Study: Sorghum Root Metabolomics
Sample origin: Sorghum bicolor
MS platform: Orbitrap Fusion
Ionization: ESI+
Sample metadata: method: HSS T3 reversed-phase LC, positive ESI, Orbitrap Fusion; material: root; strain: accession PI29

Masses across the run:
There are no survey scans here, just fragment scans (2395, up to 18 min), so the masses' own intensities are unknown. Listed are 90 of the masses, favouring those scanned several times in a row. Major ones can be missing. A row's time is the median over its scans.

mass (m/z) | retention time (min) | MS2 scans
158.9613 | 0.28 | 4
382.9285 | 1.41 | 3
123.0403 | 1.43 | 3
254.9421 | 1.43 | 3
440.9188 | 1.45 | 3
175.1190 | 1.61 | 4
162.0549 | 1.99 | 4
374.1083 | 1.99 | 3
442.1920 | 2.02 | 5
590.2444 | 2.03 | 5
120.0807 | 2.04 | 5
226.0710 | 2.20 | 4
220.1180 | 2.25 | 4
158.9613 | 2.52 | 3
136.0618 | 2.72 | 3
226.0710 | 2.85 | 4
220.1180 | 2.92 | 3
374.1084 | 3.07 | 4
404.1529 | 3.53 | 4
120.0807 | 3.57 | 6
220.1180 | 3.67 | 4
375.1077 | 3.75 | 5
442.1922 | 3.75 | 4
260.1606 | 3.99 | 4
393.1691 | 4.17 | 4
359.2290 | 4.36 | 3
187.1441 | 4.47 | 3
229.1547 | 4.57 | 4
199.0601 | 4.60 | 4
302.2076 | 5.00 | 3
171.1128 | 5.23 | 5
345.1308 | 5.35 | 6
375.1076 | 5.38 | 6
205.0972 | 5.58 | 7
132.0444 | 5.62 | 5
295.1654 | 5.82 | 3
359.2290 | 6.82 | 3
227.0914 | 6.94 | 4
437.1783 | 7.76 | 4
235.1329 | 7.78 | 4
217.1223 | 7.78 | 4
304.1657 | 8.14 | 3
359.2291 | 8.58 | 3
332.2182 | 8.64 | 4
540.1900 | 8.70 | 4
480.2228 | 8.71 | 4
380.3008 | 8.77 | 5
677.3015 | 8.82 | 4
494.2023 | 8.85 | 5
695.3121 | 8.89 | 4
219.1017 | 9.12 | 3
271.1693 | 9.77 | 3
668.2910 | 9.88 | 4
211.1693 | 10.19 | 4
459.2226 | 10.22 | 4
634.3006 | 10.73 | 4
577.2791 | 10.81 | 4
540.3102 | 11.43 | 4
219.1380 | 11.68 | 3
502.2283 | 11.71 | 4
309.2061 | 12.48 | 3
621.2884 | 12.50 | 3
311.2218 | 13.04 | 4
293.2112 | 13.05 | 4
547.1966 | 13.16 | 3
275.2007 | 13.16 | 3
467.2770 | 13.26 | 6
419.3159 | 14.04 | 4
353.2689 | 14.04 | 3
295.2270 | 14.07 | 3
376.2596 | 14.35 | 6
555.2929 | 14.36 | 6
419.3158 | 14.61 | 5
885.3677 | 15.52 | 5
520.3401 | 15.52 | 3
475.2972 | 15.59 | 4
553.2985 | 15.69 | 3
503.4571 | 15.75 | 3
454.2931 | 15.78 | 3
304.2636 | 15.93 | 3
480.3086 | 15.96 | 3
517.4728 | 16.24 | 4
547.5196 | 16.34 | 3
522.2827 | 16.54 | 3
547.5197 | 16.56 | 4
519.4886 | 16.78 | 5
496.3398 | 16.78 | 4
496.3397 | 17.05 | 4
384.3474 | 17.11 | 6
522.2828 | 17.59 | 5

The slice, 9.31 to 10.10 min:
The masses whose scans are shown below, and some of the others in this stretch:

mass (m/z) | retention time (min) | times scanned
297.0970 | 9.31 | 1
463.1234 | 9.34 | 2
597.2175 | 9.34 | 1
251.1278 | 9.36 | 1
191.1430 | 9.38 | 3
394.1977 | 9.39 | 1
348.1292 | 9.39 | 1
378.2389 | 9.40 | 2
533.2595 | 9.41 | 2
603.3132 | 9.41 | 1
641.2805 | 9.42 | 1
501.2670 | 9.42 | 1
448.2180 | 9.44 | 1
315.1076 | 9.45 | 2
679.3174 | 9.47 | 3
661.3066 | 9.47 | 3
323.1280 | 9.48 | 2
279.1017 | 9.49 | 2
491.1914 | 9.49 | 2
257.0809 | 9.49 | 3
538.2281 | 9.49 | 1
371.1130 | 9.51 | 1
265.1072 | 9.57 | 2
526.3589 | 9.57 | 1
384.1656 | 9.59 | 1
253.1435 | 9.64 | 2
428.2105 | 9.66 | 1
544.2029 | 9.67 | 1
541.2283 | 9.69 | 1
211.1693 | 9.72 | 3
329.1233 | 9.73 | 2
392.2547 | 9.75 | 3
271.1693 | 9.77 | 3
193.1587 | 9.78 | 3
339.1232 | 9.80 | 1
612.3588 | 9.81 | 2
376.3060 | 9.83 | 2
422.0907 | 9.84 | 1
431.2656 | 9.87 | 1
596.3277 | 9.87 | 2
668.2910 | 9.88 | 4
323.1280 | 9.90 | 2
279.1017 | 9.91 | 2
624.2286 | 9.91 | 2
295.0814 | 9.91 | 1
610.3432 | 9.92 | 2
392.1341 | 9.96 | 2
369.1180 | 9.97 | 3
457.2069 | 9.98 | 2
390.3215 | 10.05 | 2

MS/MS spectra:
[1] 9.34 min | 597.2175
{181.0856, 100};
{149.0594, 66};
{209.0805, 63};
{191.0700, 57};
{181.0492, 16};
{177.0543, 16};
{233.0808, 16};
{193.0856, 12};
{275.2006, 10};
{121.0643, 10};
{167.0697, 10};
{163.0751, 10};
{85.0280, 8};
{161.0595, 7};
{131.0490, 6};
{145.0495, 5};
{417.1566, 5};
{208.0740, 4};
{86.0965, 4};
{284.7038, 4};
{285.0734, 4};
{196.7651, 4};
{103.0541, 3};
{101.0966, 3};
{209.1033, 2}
Composition C28H37O14+; not identified further. Confidence 1.00.
Fragment ions:
m/z 85.0280 C4H5O2+
m/z 121.0643 C8H9O+
m/z 131.0490 C9H7O+
m/z 145.0495 C6H9O4+
m/z 149.0594 C9H9O2+
m/z 161.0595 C10H9O2+
m/z 163.0751 C10H11O2+
m/z 167.0697 C9H11O3+
m/z 177.0543 C10H9O3+
m/z 181.0492 C9H9O4+
m/z 181.0856 C10H13O3+
m/z 191.0700 C11H11O3+
m/z 193.0856 C11H13O3+
m/z 209.0805 C11H13O4+
m/z 233.0808 C13H13O4+
m/z 275.2006 C18H27O2+

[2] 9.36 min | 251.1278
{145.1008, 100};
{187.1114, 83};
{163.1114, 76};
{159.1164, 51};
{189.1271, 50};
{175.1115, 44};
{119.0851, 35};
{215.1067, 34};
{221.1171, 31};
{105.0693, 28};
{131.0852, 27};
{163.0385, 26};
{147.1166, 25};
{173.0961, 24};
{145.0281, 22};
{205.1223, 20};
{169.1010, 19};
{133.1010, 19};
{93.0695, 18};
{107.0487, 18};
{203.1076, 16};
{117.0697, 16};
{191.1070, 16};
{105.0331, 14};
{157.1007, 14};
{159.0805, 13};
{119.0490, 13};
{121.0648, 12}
Likely formula C14H18O4 ([M+H]+, ion C14H19O4+). Confidence 0.94.
Fragment ions:
m/z 93.0695 C7H9+
m/z 105.0331 C7H5O+
m/z 105.0693 C8H9+
m/z 107.0487 C7H7O+
m/z 117.0697 C9H9+
m/z 119.0490 C8H7O+
m/z 119.0851 C9H11+
m/z 121.0648 C8H9O+
m/z 131.0852 C10H11+
m/z 133.1010 C10H13+
m/z 145.1008 C11H13+
m/z 147.1166 C11H15+
m/z 157.1007 C12H13+ (C2H6O4 lost)
m/z 159.0805 C11H11O+ (C3H8O3 lost)
m/z 159.1164 C12H15+ (C2H4O4 lost)
m/z 163.0385 C9H7O3+ (C5H12O lost)
m/z 163.1114 C11H15O+ (C3H4O3 lost)
m/z 169.1010 C13H13+
m/z 173.0961 C12H13O+ (C2H6O3 lost)
m/z 175.1115 C12H15O+ (C2H4O3 lost)
m/z 187.1114 C13H15O+ (CH2O2 + H2O lost)
m/z 189.1271 C13H17O+ (CH2O3 lost)
m/z 191.1070 C12H15O2+ (C2H4O2 lost)
m/z 205.1223 C13H17O2+ (CH2O2 lost)
m/z 215.1067 C14H15O2+ (2 H2O lost)
m/z 221.1171 C13H17O3+ (CH2O lost)

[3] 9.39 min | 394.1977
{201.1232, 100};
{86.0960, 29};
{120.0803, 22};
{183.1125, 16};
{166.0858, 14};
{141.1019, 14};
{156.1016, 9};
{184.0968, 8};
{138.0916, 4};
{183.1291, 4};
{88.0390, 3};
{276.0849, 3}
[M+H]+ of C19H27N3O6; a weak lead is Asp-Ile-Phe, CCC(C)C(NC(=O)C(N)CC(=O)O)C(=O)NC(Cc1ccccc1)C(=O)O or something close to it. Confidence 0.52. Class: Polypeptides.
Fragment ions:
m/z 86.0960 C5H12N+
m/z 120.0803 C8H10N+
m/z 141.1019 C7H13N2O+
m/z 156.1016 C8H14NO2+
m/z 166.0858 C9H12NO2+
m/z 183.1125 C9H15N2O2+
m/z 184.0968 C9H14NO3+
m/z 201.1232 C9H17N2O3+

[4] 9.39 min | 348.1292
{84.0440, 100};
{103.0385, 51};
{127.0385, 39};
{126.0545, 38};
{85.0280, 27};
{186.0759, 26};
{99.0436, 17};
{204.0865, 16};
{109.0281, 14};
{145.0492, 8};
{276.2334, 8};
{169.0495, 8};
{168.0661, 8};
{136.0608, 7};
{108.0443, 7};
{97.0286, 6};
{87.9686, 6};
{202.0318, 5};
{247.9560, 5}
Composition C14H22NO9+; not identified further. Confidence 0.98. Class: Organooxygen compounds.
Fragment ions:
m/z 84.0440 C4H6NO+
m/z 85.0280 C4H5O2+
m/z 97.0286 C5H5O2+
m/z 99.0436 C5H7O2+
m/z 103.0385 C4H7O3+
m/z 108.0443 C6H6NO+
m/z 109.0281 C6H5O2+
m/z 126.0545 C6H8NO2+
m/z 127.0385 C6H7O3+
m/z 136.0608 C4H10NO4+
m/z 145.0492 C6H9O4+
m/z 169.0495 C8H9O4+
m/z 186.0759 C8H12NO4+
m/z 204.0865 C8H14NO5+

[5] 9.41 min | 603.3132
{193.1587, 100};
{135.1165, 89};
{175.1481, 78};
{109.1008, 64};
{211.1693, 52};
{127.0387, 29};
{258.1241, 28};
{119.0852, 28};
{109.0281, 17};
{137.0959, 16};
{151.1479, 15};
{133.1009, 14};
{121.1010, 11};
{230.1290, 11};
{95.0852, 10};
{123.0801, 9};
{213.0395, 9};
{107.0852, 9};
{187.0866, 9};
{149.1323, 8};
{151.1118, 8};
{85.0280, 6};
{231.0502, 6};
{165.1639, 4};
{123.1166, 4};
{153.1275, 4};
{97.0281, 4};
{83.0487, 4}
By mass alone: 151.1479 C11H19+, 149.1323 C11H17+, 137.0959 C9H13O+, 135.1165 C10H15+, 133.1009 C10H13+, 127.0387 C6H7O3+, 123.0801 C8H11O+, 121.1010 C9H13+, 119.0852 C9H11+, 109.1008 C8H13+, 109.0281 C6H5O2+, 107.0852 C8H11+, 95.0852 C7H11+, 85.0280 C4H5O2+.

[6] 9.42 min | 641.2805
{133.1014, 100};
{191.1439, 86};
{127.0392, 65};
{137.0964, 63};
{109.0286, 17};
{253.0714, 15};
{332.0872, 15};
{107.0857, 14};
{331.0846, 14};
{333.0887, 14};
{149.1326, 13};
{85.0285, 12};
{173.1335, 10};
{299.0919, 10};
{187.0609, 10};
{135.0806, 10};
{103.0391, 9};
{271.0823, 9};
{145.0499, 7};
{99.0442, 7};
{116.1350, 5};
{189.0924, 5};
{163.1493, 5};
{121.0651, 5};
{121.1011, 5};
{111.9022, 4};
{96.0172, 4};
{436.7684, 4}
Composition C31H45O14+; not identified further. Confidence 0.94.
Fragment ions:
m/z 85.0285 C4H5O2+
m/z 99.0442 C5H7O2+
m/z 103.0391 C4H7O3+
m/z 107.0857 C8H11+
m/z 109.0286 C6H5O2+
m/z 121.0651 C8H9O+
m/z 121.1011 C9H13+
m/z 127.0392 C6H7O3+
m/z 133.1014 C10H13+
m/z 135.0806 C9H11O+
m/z 137.0964 C9H13O+
m/z 145.0499 C6H9O4+
m/z 149.1326 C11H17+
m/z 332.0872 C17H16O7+•

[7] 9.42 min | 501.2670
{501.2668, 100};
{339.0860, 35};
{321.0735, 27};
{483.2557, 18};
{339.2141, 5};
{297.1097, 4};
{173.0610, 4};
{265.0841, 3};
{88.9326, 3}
Losses from the precursor: H2O to 483.2557, C6H10O5 to 339.2141.

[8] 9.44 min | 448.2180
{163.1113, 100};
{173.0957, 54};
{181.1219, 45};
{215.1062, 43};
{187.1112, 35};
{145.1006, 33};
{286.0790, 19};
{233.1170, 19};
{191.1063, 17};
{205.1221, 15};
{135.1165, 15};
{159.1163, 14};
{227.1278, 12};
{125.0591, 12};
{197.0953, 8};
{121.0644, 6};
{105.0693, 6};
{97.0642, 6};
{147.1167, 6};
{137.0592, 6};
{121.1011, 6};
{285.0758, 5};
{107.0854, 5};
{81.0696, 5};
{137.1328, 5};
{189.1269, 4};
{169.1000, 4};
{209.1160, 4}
Likely formula C20H30O10 ([M+NH4]+, ion C20H34NO10+). Confidence 0.86.
Ranked candidates for C20H30O10 [M+NH4]+:
CC(C=CC(=O)O)=CC=CCC(OC1OC(CO)C(O)C(O)C1O)C(C)CC(=O)O: 0.27
CC(=O)OC(C)CC(CC(CC1CC(OC(C)=O)CC(=O)O1)OC(C)=O)OC(C)=O: 0.16
CC(=O)OCC(OC(C)=O)C(OC(C)=O)C1OC(C(=O)O)=C(CCCO)C(C)C1C: 0.03
not listed: 0.54
Fragment ions:
m/z 81.0696 C6H9+
m/z 97.0642 C6H9O+
m/z 105.0693 C8H9+
m/z 107.0854 C8H11+
m/z 121.0644 C8H9O+
m/z 121.1011 C9H13+
m/z 125.0591 C7H9O2+
m/z 135.1165 C10H15+
m/z 137.0592 C8H9O2+
m/z 137.1328 C10H17+
m/z 145.1006 C11H13+
m/z 147.1167 C11H15+
m/z 159.1163 C12H15+
m/z 163.1113 C11H15O+
m/z 169.1000 C13H13+
m/z 173.0957 C12H13O+
m/z 181.1219 C11H17O2+
m/z 187.1112 C13H15O+
m/z 189.1269 C13H17O+
m/z 191.1063 C12H15O2+
m/z 197.0953 C14H13O+
m/z 205.1221 C13H17O2+
m/z 209.1160 C12H17O3+
m/z 215.1062 C14H15O2+
m/z 227.1278 C12H19O4+
m/z 233.1170 C14H17O3+

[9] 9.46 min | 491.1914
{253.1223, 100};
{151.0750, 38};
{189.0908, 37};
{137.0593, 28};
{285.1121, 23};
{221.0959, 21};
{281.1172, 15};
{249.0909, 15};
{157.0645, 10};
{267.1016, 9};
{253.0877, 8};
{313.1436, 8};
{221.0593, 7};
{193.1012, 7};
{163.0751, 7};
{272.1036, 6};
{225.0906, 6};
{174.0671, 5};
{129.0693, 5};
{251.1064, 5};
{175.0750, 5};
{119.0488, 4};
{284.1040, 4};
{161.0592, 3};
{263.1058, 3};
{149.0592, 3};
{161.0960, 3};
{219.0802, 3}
Ion formula probably C25H31O10+. Confidence 0.78.
Fragment ions:
m/z 119.0488 C8H7O+
m/z 129.0693 C10H9+
m/z 137.0593 C8H9O2+
m/z 151.0750 C9H11O2+
m/z 157.0645 C11H9O+
m/z 163.0751 C10H11O2+
m/z 175.0750 C11H11O2+
m/z 189.0908 C12H13O2+
m/z 193.1012 C15H13+
m/z 221.0593 C15H9O2+
m/z 221.0959 C16H13O+
m/z 225.0906 C15H13O2+
m/z 249.0909 C17H13O2+
m/z 251.1064 C17H15O2+
m/z 253.1223 C17H17O2+
m/z 267.1016 C17H15O3+
m/z 281.1172 C18H17O3+
m/z 285.1121 C17H17O4+

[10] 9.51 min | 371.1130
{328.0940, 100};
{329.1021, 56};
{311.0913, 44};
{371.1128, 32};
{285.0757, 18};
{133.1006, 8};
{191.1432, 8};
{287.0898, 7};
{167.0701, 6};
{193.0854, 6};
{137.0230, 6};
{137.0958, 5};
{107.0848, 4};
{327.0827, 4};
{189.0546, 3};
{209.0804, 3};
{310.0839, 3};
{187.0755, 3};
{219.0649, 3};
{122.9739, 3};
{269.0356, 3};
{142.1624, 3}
Composition C20H19O7+; not identified further. Confidence 0.98.
Fragment ions:
m/z 107.0848 C8H11+
m/z 133.1006 C10H13+
m/z 137.0230 C7H5O3+
m/z 137.0958 C9H13O+
m/z 167.0701 C9H11O3+
m/z 193.0854 C11H13O3+
m/z 285.0757 C16H13O5+ (C4H6O2 lost)
m/z 287.0898 C16H15O5+ (C4H4O2 lost)
m/z 311.0913 C18H15O5+ (C2H4O2 lost)
m/z 328.0940 C18H16O6+•
m/z 371.1128 C20H19O7+ precursor

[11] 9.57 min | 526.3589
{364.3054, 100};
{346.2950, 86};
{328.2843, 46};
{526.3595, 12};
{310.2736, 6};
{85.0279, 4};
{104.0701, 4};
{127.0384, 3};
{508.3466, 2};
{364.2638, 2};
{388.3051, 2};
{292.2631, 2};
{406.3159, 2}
Level 3: related to the [M+H]+ ion of 2-[[3,21-dihydroxy-20-[3,4,5-trihydroxy-6-(hydroxymethyl)oxan-2-yl]oxydocosan-2-yl]amino]acetic acid, CC(O)C(CCCCCCCCCCCCCCCCC(O)C(C)NCC(=O)O)OC1OC(CO)C(O)C(O)C1O, with -C5H8 (-68.0626 Da). Likely C25H51NO10, observed as [M+H]+. The link is tentative.
Fragment ions:
m/z 85.0279 C4H5O2+
m/z 127.0384 C6H7O3+
m/z 328.2843 C19H38NO3+
m/z 346.2950 C19H40NO4+
m/z 364.3054 C19H42NO5+
m/z 526.3595 C25H52NO10+ precursor

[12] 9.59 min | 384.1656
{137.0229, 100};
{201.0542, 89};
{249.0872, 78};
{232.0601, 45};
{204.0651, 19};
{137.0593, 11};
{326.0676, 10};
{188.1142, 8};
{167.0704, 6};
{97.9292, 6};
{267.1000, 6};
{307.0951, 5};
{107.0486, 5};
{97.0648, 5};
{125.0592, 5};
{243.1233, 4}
By mass alone: 137.0593 C8H9O2+, 107.0486 C7H7O+, 97.0648 C6H9O+.

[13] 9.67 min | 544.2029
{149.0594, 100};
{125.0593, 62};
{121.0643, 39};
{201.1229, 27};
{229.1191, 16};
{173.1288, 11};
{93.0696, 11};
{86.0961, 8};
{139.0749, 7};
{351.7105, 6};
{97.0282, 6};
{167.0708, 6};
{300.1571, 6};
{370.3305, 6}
Likely formula C24H30O13 ([M+NH4]+, ion C24H34NO13+). Confidence 0.96.
Fragment ions:
m/z 93.0696 C7H9+
m/z 97.0282 C5H5O2+
m/z 121.0643 C8H9O+
m/z 125.0593 C7H9O2+
m/z 139.0749 C8H11O2+
m/z 149.0594 C9H9O2+
m/z 167.0708 C9H11O3+

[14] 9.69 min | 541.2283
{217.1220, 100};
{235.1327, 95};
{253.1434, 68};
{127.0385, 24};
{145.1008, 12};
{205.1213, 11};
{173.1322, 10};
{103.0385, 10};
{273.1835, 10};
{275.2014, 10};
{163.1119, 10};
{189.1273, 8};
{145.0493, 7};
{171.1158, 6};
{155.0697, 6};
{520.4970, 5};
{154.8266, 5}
Composition C26H37O12+; not identified further. Confidence 1.00. Class: Saccharolipids.
Fragment ions:
m/z 103.0385 C4H7O3+
m/z 127.0385 C6H7O3+
m/z 145.0493 C6H9O4+
m/z 145.1008 C11H13+
m/z 155.0697 C8H11O3+
m/z 163.1119 C11H15O+
m/z 171.1158 C13H15+
m/z 173.1322 C13H17+
m/z 189.1273 C13H17O+
m/z 205.1213 C13H17O2+
m/z 217.1220 C14H17O2+
m/z 235.1327 C14H19O3+
m/z 253.1434 C14H21O4+
m/z 273.1835 C18H25O2+

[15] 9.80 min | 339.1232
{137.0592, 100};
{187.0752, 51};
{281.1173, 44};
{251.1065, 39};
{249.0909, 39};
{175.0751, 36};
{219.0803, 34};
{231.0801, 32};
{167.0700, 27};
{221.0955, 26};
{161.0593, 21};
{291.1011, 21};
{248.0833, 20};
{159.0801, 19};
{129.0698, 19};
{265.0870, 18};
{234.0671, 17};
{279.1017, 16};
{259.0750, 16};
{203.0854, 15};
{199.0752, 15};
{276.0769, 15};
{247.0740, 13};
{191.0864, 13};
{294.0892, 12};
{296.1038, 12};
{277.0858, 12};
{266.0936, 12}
Composition C20H19O5+; not identified further. Confidence 0.99.
Fragment ions:
m/z 129.0698 C10H9+
m/z 137.0592 C8H9O2+
m/z 159.0801 C11H11O+
m/z 161.0593 C10H9O2+
m/z 167.0700 C9H11O3+
m/z 175.0751 C11H11O2+
m/z 187.0752 C12H11O2+
m/z 199.0752 C13H11O2+
m/z 203.0854 C16H11+
m/z 219.0803 C16H11O+
m/z 221.0955 C16H13O+
m/z 231.0801 C17H11O+
m/z 234.0671 C16H10O2+•
m/z 247.0740 C17H11O2+ (C3H8O3 lost)
m/z 248.0833 C17H12O2+•
m/z 249.0909 C17H13O2+ (C3H6O3 lost)
m/z 251.1065 C17H15O2+ (C3H4O3 lost)
m/z 259.0750 C18H11O2+
m/z 266.0936 C17H14O3+•
m/z 276.0769 C18H12O3+•
m/z 277.0858 C18H13O3+ (C2H6O2 lost)
m/z 279.1017 C18H15O3+ (C2H4O2 lost)
m/z 281.1173 C18H17O3+ (C2H2O2 lost)
m/z 291.1011 C19H15O3+ (CH4O2 lost)
m/z 296.1038 C18H16O4+•

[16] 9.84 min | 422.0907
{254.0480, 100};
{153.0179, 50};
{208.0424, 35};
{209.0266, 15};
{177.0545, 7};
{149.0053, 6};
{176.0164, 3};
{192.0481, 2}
Ion formula probably C19H20NO8S+. Confidence 0.53.
Fragment ions:
m/z 149.0053 C8H5OS+
m/z 153.0179 C7H5O4+
m/z 177.0545 C10H9O3+
m/z 208.0424 C10H10NO2S+
m/z 209.0266 C10H9O3S+
m/z 254.0480 C11H12NO4S+

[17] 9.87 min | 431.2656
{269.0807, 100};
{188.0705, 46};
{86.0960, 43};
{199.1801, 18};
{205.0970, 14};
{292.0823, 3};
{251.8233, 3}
Ion formula probably C23H35N4O4+. Confidence 0.76.
Fragment ions:
m/z 86.0960 C5H12N+
m/z 188.0705 C11H10NO2+
m/z 199.1801 C11H23N2O+
m/z 205.0970 C11H13N2O2+

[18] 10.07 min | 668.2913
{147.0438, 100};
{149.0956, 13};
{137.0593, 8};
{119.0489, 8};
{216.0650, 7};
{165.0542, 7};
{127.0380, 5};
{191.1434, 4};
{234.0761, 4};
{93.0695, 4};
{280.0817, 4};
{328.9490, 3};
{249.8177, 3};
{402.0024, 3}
Composition C32H46NO14+; not identified further. Confidence 1.00.
Fragment ions:
m/z 119.0489 C8H7O+
m/z 127.0380 C6H7O3+
m/z 137.0593 C8H9O2+
m/z 147.0438 C9H7O2+
m/z 149.0956 C10H13O+
m/z 165.0542 C9H9O3+
m/z 191.1434 C13H19O+
m/z 216.0650 C12H10NO3+
m/z 234.0761 C12H12NO4+

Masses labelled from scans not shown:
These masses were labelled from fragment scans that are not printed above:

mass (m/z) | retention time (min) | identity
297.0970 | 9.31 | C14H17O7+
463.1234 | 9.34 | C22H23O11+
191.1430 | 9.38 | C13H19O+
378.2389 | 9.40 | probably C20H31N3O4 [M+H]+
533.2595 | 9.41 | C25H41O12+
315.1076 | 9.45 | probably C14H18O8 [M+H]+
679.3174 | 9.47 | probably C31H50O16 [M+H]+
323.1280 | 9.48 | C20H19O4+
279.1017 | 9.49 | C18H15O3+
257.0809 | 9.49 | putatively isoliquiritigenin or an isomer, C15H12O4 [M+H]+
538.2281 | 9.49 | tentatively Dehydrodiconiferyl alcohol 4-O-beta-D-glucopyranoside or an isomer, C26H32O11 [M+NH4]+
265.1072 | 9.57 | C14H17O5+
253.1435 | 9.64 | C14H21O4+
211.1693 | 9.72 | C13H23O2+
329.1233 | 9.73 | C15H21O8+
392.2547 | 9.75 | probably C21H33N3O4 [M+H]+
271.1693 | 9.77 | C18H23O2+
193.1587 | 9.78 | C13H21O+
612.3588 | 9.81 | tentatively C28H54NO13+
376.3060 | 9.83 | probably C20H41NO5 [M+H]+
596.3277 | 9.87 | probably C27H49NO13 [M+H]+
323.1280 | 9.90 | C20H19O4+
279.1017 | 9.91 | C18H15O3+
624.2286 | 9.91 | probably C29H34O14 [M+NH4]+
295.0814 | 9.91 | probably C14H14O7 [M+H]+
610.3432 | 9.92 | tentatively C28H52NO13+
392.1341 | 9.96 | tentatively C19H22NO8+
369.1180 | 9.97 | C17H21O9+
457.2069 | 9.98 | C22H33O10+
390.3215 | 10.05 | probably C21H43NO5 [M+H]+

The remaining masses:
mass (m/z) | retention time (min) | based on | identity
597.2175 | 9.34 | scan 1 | C28H37O14+
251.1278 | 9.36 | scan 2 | probably C14H18O4 [M+H]+
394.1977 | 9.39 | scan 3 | tentatively Asp-Ile-Phe or an isomer, C19H27N3O6 [M+H]+
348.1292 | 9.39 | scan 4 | C14H22NO9+
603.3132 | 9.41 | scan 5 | unassigned
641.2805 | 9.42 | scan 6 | C31H45O14+
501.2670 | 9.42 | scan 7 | unassigned
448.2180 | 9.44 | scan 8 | probably C20H30O10 [M+NH4]+
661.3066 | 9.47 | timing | probably [M+H-H2O]+ of the molecule that gives 679.3174 (C31H50O16)
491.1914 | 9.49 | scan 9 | tentatively C25H31O10+
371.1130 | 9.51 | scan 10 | C20H19O7+
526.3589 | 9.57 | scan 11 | probably C25H51NO10 [M+H]+
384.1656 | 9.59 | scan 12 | unassigned
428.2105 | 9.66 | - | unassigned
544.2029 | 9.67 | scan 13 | probably C24H30O13 [M+NH4]+
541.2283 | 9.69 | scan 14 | C26H37O12+
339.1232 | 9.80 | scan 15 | C20H19O5+
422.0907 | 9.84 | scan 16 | tentatively C19H20NO8S+
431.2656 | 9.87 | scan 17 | tentatively C23H35N4O4+
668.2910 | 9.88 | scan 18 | C32H46NO14+

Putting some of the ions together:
- At 9.47 min, 2 masses probably come from one molecule, C31H50O16: 679.3174 [M+H]+ and 661.3066 [M+H-H2O]+.